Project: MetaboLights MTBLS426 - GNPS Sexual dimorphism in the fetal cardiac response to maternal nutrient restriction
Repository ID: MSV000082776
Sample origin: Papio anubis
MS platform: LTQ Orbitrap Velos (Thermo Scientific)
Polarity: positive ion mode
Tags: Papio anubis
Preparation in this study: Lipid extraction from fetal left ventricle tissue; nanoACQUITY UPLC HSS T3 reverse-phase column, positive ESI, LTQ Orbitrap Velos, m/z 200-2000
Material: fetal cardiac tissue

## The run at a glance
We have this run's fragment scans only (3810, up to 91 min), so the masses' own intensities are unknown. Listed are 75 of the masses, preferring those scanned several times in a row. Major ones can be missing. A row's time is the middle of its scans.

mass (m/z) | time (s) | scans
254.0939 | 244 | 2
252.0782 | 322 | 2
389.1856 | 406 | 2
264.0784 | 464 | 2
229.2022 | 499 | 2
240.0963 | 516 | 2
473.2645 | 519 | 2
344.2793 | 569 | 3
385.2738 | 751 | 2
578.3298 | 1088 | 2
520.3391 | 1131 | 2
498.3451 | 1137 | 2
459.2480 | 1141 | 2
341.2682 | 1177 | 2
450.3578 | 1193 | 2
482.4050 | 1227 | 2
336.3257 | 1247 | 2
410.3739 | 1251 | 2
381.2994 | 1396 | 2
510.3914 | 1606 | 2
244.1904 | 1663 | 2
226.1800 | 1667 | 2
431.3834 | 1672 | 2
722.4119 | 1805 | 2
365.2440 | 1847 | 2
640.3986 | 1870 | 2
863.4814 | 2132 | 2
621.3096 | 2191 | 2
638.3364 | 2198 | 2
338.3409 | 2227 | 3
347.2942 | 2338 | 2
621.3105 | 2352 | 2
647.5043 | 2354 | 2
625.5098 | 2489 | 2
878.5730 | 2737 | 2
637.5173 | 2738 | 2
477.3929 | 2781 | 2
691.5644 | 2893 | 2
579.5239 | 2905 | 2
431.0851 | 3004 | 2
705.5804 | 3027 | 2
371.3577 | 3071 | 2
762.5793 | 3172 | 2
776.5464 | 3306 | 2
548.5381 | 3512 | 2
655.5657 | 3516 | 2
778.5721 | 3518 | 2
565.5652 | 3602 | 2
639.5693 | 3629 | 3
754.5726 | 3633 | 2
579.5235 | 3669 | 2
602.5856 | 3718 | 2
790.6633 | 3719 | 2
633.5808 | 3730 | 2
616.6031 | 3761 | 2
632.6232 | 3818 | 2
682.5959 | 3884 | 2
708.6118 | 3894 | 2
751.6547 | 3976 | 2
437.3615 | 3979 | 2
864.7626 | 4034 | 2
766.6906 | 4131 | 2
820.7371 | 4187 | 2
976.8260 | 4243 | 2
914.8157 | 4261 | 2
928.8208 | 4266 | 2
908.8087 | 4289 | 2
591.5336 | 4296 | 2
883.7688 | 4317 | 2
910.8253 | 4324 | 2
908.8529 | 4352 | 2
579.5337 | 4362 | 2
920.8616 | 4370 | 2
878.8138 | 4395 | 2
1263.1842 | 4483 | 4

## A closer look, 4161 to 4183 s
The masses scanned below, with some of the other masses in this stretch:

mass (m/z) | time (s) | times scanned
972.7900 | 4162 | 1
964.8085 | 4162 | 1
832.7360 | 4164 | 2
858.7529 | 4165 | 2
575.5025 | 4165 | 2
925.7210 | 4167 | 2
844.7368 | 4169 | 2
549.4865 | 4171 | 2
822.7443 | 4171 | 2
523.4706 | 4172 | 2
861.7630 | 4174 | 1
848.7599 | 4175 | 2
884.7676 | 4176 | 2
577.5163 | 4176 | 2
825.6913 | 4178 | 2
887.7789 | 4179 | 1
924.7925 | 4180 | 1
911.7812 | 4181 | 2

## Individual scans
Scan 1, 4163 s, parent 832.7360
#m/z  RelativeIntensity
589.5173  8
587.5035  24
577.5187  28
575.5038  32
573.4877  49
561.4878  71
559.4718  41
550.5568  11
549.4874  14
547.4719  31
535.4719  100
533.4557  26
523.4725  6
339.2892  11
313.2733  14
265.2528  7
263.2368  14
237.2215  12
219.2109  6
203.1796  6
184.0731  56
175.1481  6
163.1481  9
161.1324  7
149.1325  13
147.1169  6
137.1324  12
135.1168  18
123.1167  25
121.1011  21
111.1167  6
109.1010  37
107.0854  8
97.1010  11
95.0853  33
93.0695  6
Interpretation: [M+NH4]+ of TG 49:3, C52H94O6 (rule-based lipid annotation). Only the total of carbons and double bonds is known.
Assigned peaks: 589.5173 = C38H69O4+; 587.5035 = C38H67O4+; 577.5187 = C37H69O4+; 575.5038 = C37H67O4+; 573.4877 = C37H65O4+; 561.4878 = C36H65O4+; 559.4718 = C36H63O4+; 550.5568 = C36H72NO2+; 549.4874 = C35H65O4+; 547.4719 = C35H63O4+; 535.4719 = C34H63O4+; 533.4557 = C34H61O4+; 523.4725 = C33H63O4+; 339.2892 = C21H39O3+; 313.2733 = C19H37O3+; 265.2528 = C18H33O+; 263.2368 = C18H31O+; 237.2215 = C16H29O+; 219.2109 = C16H27+; 203.1796 = C15H23+; 175.1481 = C13H19+; 163.1481 = C12H19+; 161.1324 = C12H17+; 149.1325 = C11H17+; 147.1169 = C11H15+; 137.1324 = C10H17+; 135.1168 = C10H15+; 123.1167 = C9H15+; 121.1011 = C9H13+; 111.1167 = C8H15+; 109.1010 = C8H13+; 107.0854 = C8H11+; 97.1010 = C7H13+; 95.0853 = C7H11+; 93.0695 = C7H9+

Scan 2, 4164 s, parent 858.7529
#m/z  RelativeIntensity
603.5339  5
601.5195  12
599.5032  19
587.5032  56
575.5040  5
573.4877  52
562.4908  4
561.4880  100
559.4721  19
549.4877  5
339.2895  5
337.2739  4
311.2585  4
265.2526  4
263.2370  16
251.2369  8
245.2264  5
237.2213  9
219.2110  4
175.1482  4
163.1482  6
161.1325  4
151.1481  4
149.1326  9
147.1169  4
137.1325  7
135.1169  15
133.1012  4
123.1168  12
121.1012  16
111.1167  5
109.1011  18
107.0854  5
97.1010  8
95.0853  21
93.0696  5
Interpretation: triacylglycerol; TG 51:4; C54H96O6; [M+NH4]+. Only the total of carbons and double bonds is known.
Assigned peaks: 603.5339 = C39H71O4+; 601.5195 = C39H69O4+; 599.5032 = C39H67O4+; 587.5032 = C38H67O4+; 575.5040 = C37H67O4+; 573.4877 = C37H65O4+; 561.4880 = C36H65O4+; 559.4721 = C36H63O4+; 549.4877 = C35H65O4+; 339.2895 = C21H39O3+; 265.2526 = C18H33O+; 263.2370 = C18H31O+; 251.2369 = C17H31O+; 245.2264 = C18H29+; 237.2213 = C16H29O+; 163.1482 = C12H19+; 151.1481 = C11H19+; 149.1326 = C11H17+; 137.1325 = C10H17+; 135.1169 = C10H15+; 123.1168 = C9H15+; 121.1012 = C9H13+; 111.1167 = C8H15+; 109.1011 = C8H13+; 107.0854 = C8H11+; 97.1010 = C7H13+; 95.0853 = C7H11+; 93.0696 = C7H9+

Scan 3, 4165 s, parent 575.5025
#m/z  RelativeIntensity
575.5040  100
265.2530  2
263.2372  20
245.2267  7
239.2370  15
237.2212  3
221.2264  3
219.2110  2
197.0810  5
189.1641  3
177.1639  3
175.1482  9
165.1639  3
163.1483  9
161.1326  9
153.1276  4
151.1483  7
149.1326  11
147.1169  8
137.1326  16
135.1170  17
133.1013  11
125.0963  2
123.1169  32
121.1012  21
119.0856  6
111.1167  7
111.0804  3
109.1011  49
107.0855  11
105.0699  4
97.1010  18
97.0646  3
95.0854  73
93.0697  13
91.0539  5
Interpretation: Composition C37H67O4+; not identified further. Likely class: Glycerolipids.
Assigned peaks: 575.5040 = C37H67O4+ (precursor); 263.2372 = C18H31O+; 245.2267 = C18H29+; 239.2370 = C16H31O+; 237.2212 = C16H29O+; 221.2264 = C16H29+; 197.0810 = C10H13O4+; 189.1641 = C14H21+; 175.1482 = C13H19+; 165.1639 = C12H21+; 163.1483 = C12H19+; 161.1326 = C12H17+; 153.1276 = C10H17O+; 151.1483 = C11H19+; 149.1326 = C11H17+; 147.1169 = C11H15+; 137.1326 = C10H17+; 135.1170 = C10H15+; 133.1013 = C10H13+; 123.1169 = C9H15+; 121.1012 = C9H13+; 119.0856 = C9H11+; 111.1167 = C8H15+; 111.0804 = C7H11O+; 109.1011 = C8H13+; 107.0855 = C8H11+; 105.0699 = C8H9+; 97.1010 = C7H13+; 95.0854 = C7H11+; 93.0697 = C7H9+; 91.0539 = C7H7+

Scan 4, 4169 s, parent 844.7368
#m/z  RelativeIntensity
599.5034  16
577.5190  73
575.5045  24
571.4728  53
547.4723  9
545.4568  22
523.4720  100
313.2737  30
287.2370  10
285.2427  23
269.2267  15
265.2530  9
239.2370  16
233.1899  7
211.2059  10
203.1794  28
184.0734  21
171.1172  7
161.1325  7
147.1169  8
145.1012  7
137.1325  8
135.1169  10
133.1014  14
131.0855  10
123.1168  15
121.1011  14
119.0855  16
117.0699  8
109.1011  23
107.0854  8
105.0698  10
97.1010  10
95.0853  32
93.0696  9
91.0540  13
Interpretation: triacylglycerol; TG 50:4; C53H94O6; [M+NH4]+. Only the total of carbons and double bonds is known.
Assigned peaks: 599.5034 = C39H67O4+; 577.5190 = C37H69O4+; 575.5045 = C37H67O4+; 571.4728 = C37H63O4+; 547.4723 = C35H63O4+; 545.4568 = C35H61O4+; 523.4720 = C33H63O4+; 313.2737 = C19H37O3+; 287.2370 = C20H31O+; 285.2427 = C17H33O3+; 269.2267 = C20H29+; 265.2530 = C18H33O+; 239.2370 = C16H31O+; 233.1899 = C16H25O+; 211.2059 = C14H27O+; 203.1794 = C15H23+; 171.1172 = C13H15+; 161.1325 = C12H17+; 147.1169 = C11H15+; 145.1012 = C11H13+; 137.1325 = C10H17+; 135.1169 = C10H15+; 133.1014 = C10H13+; 131.0855 = C10H11+; 123.1168 = C9H15+; 121.1011 = C9H13+; 119.0855 = C9H11+; 117.0699 = C9H9+; 109.1011 = C8H13+; 107.0854 = C8H11+; 105.0698 = C8H9+; 97.1010 = C7H13+; 95.0853 = C7H11+; 93.0696 = C7H9+; 91.0540 = C7H7+

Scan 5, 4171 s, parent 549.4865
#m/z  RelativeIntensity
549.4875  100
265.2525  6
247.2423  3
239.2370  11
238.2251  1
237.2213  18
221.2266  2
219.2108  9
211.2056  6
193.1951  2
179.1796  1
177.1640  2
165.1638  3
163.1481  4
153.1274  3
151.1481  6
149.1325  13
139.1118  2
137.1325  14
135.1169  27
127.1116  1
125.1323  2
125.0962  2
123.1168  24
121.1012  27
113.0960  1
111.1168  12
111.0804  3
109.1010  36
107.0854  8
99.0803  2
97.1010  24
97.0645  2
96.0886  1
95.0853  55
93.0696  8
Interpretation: Likely formula C35H66O5 ([M+H-H2O]+, ion C35H65O4+). Likely class: Glycerolipids.
Assigned peaks: 549.4875 = C35H65O4+ (precursor); 265.2525 = C18H33O+; 247.2423 = C18H31+; 239.2370 = C16H31O+; 237.2213 = C16H29O+; 221.2266 = C16H29+; 219.2108 = C16H27+; 211.2056 = C14H27O+; 177.1640 = C13H21+; 165.1638 = C12H21+; 163.1481 = C12H19+; 153.1274 = C10H17O+; 151.1481 = C11H19+; 149.1325 = C11H17+; 139.1118 = C9H15O+; 137.1325 = C10H17+; 135.1169 = C10H15+; 125.1323 = C9H17+; 123.1168 = C9H15+; 121.1012 = C9H13+; 111.1168 = C8H15+; 111.0804 = C7H11O+; 109.1010 = C8H13+; 107.0854 = C8H11+; 97.1010 = C7H13+; 95.0853 = C7H11+; 93.0696 = C7H9+

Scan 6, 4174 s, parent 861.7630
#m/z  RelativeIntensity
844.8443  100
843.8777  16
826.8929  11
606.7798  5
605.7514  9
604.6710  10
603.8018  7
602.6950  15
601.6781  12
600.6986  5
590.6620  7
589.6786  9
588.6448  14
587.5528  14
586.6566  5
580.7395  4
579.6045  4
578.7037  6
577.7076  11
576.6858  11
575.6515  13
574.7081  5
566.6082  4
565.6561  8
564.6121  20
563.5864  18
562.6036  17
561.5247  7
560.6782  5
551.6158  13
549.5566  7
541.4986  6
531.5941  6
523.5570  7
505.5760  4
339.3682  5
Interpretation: Best ion formula, uncertain: C53H101N2O6+. Another ion of the same compound would help confirm this.

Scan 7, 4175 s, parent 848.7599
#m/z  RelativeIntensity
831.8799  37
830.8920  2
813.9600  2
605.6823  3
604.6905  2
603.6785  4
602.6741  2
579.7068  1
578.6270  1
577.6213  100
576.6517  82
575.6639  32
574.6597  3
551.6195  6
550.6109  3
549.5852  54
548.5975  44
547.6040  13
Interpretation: Best ion formula, uncertain: C53H100NO6+. The selected precursor is its M+2 isotope peak.

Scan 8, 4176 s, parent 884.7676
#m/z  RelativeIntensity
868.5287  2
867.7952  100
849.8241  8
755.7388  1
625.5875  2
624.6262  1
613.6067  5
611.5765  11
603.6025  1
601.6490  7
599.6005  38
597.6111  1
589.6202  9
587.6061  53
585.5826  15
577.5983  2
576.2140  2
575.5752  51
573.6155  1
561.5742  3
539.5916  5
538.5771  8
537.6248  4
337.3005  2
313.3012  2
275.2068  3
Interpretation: Best ion formula, uncertain: C56H102NO6+.

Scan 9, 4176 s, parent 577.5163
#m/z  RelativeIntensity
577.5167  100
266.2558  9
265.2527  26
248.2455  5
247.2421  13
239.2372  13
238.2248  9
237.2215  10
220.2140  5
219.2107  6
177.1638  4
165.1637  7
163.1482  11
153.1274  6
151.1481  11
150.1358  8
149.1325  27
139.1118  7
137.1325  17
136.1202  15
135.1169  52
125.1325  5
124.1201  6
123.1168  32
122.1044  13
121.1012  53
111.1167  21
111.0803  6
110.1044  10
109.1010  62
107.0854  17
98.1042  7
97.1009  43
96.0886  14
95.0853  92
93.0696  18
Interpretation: Composition C37H69O4+; not identified further. Likely class: Glycerolipids.
Assigned peaks: 577.5167 = C37H69O4+ (precursor); 265.2527 = C18H33O+; 247.2421 = C18H31+; 239.2372 = C16H31O+; 237.2215 = C16H29O+; 219.2107 = C16H27+; 177.1638 = C13H21+; 165.1637 = C12H21+; 163.1482 = C12H19+; 153.1274 = C10H17O+; 151.1481 = C11H19+; 149.1325 = C11H17+; 139.1118 = C9H15O+; 137.1325 = C10H17+; 135.1169 = C10H15+; 125.1325 = C9H17+; 123.1168 = C9H15+; 121.1012 = C9H13+; 111.1167 = C8H15+; 111.0803 = C7H11O+; 109.1010 = C8H13+; 107.0854 = C8H11+; 97.1009 = C7H13+; 95.0853 = C7H11+; 93.0696 = C7H9+

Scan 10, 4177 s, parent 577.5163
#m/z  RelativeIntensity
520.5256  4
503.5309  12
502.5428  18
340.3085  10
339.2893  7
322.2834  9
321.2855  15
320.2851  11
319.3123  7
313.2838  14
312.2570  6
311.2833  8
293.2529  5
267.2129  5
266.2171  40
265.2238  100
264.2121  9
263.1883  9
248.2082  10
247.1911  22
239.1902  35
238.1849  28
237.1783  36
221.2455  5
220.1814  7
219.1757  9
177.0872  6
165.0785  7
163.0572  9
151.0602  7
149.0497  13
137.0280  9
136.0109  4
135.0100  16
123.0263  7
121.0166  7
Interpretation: Composition C37H69O4+; not identified further. This scan alone may not settle the call. Some main peaks are unassigned, so the spectrum may be mixed.

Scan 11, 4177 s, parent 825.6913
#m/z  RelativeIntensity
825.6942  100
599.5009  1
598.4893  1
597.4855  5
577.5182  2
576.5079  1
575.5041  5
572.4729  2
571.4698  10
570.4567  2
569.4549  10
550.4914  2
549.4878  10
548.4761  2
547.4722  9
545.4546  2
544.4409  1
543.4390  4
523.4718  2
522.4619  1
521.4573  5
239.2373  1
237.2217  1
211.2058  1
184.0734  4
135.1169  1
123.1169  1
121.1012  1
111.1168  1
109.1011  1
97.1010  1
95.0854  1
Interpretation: By mass alone: 135.1169 C10H15+, 123.1169 C9H15+, 121.1012 C9H13+, 111.1168 C8H15+, 109.1011 C8H13+, 97.1010 C7H13+, 95.0854 C7H11+.

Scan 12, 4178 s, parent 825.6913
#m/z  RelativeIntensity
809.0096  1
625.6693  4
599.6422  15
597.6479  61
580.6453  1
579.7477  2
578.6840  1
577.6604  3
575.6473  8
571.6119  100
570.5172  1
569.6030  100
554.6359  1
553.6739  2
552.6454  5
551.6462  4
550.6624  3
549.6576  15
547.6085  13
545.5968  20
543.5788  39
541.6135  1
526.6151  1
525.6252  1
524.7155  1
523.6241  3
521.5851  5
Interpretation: Likely formula C51H94O6 ([M+Na]+, ion C51H94NaO6+). Likely class: Glycerolipids. This scan alone may not settle the call.
Assigned peaks: 575.6473 = C41H83+; 569.6030 = C41H77+

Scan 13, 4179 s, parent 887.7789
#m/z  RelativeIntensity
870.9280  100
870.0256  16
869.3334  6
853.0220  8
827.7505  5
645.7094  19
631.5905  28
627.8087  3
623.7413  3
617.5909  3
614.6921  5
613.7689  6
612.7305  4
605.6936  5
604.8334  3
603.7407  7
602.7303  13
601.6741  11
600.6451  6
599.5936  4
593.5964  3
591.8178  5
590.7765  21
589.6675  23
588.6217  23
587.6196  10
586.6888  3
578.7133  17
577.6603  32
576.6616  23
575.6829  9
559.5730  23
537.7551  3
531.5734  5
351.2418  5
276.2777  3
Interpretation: Best ion formula, uncertain: C55H103N2O6+. Another ion of the same compound would help confirm this.

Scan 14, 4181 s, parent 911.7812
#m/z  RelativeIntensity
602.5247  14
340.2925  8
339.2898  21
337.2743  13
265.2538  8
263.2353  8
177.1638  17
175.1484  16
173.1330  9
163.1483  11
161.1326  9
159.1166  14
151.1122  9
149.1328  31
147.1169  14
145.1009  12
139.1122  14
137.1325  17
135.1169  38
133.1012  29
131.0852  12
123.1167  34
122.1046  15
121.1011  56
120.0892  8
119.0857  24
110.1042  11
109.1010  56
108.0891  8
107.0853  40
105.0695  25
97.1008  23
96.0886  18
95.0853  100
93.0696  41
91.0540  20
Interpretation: Best ion formula, uncertain: C57H103N2O6+. Another ion of the same compound would help confirm this.
Assigned peaks: 339.2898 = C21H39O3+; 337.2743 = C21H37O3+; 265.2538 = C18H33O+; 263.2353 = C18H31O+; 177.1638 = C13H21+; 175.1484 = C13H19+; 173.1330 = C13H17+; 163.1483 = C12H19+; 161.1326 = C12H17+; 159.1166 = C12H15+; 151.1122 = C10H15O+; 149.1328 = C11H17+; 147.1169 = C11H15+; 145.1009 = C11H13+; 139.1122 = C9H15O+; 137.1325 = C10H17+; 135.1169 = C10H15+; 133.1012 = C10H13+; 131.0852 = C10H11+; 123.1167 = C9H15+; 121.1011 = C9H13+; 119.0857 = C9H11+; 109.1010 = C8H13+; 107.0853 = C8H11+; 105.0695 = C8H9+; 97.1008 = C7H13+; 95.0853 = C7H11+; 93.0696 = C7H9+; 91.0540 = C7H7+

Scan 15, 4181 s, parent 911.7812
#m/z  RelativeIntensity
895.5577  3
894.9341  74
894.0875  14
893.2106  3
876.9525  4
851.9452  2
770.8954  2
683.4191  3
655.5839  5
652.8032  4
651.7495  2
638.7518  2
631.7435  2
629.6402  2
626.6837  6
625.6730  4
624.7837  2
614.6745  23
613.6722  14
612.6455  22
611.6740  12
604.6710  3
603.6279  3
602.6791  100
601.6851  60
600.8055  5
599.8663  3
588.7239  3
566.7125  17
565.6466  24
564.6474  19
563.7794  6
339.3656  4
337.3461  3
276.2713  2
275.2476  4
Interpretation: Best ion formula, uncertain: C57H103N2O6+. Another ion of the same compound would help confirm this.

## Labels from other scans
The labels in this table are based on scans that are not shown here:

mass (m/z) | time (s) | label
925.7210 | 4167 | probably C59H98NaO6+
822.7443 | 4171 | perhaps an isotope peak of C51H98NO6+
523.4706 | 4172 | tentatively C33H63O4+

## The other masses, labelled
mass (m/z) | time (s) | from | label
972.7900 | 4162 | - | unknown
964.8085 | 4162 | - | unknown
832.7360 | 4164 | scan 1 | TG 49:3, C52H94O6 [M+NH4]+
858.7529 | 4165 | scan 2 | TG 51:4, C54H96O6 [M+NH4]+
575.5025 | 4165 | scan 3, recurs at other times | C37H67O4+ (perhaps background, or a peak's tail)
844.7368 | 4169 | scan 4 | TG 50:4, C53H94O6 [M+NH4]+
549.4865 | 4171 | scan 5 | probably C35H66O5 [M+H-H2O]+
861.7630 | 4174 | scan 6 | tentatively C53H101N2O6+
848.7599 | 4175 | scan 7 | perhaps an isotope peak of C53H100NO6+
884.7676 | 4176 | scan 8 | tentatively C56H102NO6+
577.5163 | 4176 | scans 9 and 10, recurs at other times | C37H69O4+ (perhaps background, or a peak's tail)
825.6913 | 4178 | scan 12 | probably C51H94O6 [M+Na]+
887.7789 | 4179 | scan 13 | tentatively C55H103N2O6+
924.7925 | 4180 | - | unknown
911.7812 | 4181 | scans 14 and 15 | tentatively C57H103N2O6+